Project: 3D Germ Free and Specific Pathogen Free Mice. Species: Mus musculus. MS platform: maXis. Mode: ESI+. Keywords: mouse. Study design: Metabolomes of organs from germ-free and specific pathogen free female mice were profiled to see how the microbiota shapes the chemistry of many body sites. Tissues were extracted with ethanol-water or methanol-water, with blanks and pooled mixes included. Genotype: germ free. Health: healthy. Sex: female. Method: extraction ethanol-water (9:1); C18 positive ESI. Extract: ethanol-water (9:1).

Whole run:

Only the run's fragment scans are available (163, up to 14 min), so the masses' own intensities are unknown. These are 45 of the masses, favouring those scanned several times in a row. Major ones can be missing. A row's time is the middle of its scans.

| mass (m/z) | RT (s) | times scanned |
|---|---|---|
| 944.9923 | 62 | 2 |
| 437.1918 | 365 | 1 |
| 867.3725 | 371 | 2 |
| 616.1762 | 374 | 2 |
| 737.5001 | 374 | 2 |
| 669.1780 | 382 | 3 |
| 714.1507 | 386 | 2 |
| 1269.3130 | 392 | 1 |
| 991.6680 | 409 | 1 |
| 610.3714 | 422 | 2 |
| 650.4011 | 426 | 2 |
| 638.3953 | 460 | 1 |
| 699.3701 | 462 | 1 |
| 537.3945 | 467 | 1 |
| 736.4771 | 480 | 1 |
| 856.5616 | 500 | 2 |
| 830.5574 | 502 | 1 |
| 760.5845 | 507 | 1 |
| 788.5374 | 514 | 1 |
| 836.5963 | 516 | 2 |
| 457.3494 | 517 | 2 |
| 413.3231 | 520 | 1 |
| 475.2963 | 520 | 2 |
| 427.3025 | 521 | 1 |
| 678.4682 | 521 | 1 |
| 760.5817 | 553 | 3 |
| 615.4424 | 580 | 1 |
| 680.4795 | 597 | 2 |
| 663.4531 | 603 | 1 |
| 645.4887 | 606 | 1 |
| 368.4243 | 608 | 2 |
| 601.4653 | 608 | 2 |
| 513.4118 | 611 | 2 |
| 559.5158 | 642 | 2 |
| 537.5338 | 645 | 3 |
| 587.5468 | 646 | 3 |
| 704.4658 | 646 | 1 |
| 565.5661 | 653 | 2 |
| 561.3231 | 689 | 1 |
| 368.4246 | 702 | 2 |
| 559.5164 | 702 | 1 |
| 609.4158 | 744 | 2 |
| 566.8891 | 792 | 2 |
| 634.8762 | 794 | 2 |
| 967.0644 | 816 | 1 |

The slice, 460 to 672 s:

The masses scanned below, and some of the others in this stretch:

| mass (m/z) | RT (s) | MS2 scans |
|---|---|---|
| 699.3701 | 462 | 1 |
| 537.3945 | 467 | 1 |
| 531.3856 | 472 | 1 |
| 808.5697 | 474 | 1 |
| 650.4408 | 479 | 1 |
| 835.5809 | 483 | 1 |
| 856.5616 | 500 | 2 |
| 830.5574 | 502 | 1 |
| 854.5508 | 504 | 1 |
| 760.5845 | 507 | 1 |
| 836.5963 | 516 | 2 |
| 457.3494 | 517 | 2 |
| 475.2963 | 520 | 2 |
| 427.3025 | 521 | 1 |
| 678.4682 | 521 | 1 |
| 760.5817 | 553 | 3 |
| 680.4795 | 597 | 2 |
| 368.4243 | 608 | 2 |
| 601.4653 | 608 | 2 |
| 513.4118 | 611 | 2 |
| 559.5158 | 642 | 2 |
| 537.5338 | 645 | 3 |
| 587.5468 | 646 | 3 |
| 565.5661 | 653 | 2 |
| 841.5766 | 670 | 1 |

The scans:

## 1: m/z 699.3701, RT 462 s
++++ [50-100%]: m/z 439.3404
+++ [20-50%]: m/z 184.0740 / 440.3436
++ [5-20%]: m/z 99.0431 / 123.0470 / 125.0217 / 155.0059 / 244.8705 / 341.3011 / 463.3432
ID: Candidate ion formulas, none certain: C41H49F2N4O4+, score 0.38; C38H50F3N4O5+, score 0.32.

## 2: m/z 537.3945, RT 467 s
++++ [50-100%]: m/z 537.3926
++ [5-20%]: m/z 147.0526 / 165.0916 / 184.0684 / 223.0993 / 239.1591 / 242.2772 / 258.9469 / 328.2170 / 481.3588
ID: Best ion formula, uncertain: C35H53O4+. A better scan would help confirm this.

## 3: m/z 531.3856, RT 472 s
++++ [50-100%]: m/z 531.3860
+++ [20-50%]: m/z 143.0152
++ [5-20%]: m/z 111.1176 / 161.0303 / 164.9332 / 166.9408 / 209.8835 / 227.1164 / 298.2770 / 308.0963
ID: Low-mass fragments fit 111.1176 C8H15+.

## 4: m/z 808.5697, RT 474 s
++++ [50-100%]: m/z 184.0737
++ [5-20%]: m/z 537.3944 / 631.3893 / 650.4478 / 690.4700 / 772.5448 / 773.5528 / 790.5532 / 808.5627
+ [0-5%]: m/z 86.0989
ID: C42H83NO11P+; most likely C42H82NO11P as [M+H]+. No structure assigned. Estimated probability 0.83.
Chance of each structure:
  CCCCCCCCCCCCCCCC(=O)OCC(COP(=O)([O-])OCC[N+](C)(C)C)OC(=O)CCCCCCCC1OOC(CCCCCCCC)O1 as [M+H]+ (0.41)
  CCCCCCCCCCCCCCCC(=O)OCC(COP(=O)(O)OCC[N+](C)(C)C)OC(=O)CCCCCCCC1OOOC1CCCCCCCC as [M]+ (0.08)
  something else (0.51)
Assigned peaks:
  537.3944: C28H58O7P+
  690.4700: C36H69NO9P+
  772.5448: C42H79NO9P+
  808.5627: precursor

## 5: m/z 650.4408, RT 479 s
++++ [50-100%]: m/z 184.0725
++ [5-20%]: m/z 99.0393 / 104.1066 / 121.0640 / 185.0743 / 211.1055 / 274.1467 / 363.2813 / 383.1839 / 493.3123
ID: Best ion formula, uncertain: C33H65NO9P+. Estimated probability 0.75. Likely class: Glycerophospholipids.
Assigned peaks:
  104.1066: C5H14NO+
  121.0640: C8H9O+
  383.1839: C16H32O8P+

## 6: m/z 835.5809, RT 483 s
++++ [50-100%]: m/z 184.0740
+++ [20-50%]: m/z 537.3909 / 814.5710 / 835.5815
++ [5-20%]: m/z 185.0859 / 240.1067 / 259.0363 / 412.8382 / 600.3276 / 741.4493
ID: Best ion formula, uncertain: C43H84N2O11P+. A better scan would help confirm this. Estimated probability 0.72.
Assigned peaks:
  240.1067: C8H18NO7+
  835.5815: precursor

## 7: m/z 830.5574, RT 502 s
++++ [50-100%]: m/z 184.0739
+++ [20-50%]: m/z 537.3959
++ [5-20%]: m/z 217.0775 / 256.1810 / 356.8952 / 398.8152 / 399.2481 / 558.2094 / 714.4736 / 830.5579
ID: Best ion formula, uncertain: C44H81NO11P+. A better scan would help confirm this. Estimated probability 0.86.
Assigned peaks:
  399.2481: C18H40O7P+
  537.3959: C31H56NO4P+•
  714.4736: C38H69NO9P+
  830.5579: precursor

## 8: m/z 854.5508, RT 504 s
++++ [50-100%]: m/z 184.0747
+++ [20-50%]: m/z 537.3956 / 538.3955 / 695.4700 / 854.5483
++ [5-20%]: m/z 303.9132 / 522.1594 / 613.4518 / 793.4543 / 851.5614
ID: Best ion formula, uncertain: C46H81NO11P+. Estimated probability 0.72.
Assigned peaks:
  537.3956: C35H53O4+
  854.5483: precursor

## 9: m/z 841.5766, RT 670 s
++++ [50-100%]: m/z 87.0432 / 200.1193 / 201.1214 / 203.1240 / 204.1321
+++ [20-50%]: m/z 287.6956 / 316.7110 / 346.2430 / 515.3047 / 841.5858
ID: Low-mass fragments fit 87.0432 C4H7O2+.

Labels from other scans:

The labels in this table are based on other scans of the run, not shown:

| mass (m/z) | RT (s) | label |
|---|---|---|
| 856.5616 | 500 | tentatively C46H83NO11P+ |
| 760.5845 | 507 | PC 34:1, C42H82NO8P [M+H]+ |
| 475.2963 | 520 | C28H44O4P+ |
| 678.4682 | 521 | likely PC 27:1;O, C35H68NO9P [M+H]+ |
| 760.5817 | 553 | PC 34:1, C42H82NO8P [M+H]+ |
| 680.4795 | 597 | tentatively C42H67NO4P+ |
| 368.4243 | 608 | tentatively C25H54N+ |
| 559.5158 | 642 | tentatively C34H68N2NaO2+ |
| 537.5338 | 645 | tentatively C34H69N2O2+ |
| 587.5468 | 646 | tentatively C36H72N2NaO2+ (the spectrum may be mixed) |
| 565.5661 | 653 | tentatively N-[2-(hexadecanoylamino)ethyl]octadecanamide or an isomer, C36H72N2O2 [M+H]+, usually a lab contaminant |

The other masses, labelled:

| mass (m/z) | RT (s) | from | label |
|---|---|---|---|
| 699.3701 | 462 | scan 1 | unassigned |
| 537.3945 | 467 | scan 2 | tentatively C35H53O4+ |
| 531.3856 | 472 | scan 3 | unassigned |
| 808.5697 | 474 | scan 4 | probably C42H82NO11P [M+H]+ |
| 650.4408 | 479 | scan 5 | tentatively C33H65NO9P+ |
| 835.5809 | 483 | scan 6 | tentatively C43H84N2O11P+ |
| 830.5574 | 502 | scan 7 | tentatively C44H81NO11P+ |
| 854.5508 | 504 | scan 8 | tentatively C46H81NO11P+ |
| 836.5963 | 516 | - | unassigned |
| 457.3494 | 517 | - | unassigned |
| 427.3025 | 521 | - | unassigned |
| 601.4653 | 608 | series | probably a PEG-type polymer or detergent, in a series 44.026 Da apart in neutral mass |
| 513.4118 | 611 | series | probably a PEG-type polymer or detergent, in a series 44.026 Da apart in neutral mass |
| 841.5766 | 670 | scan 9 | unassigned |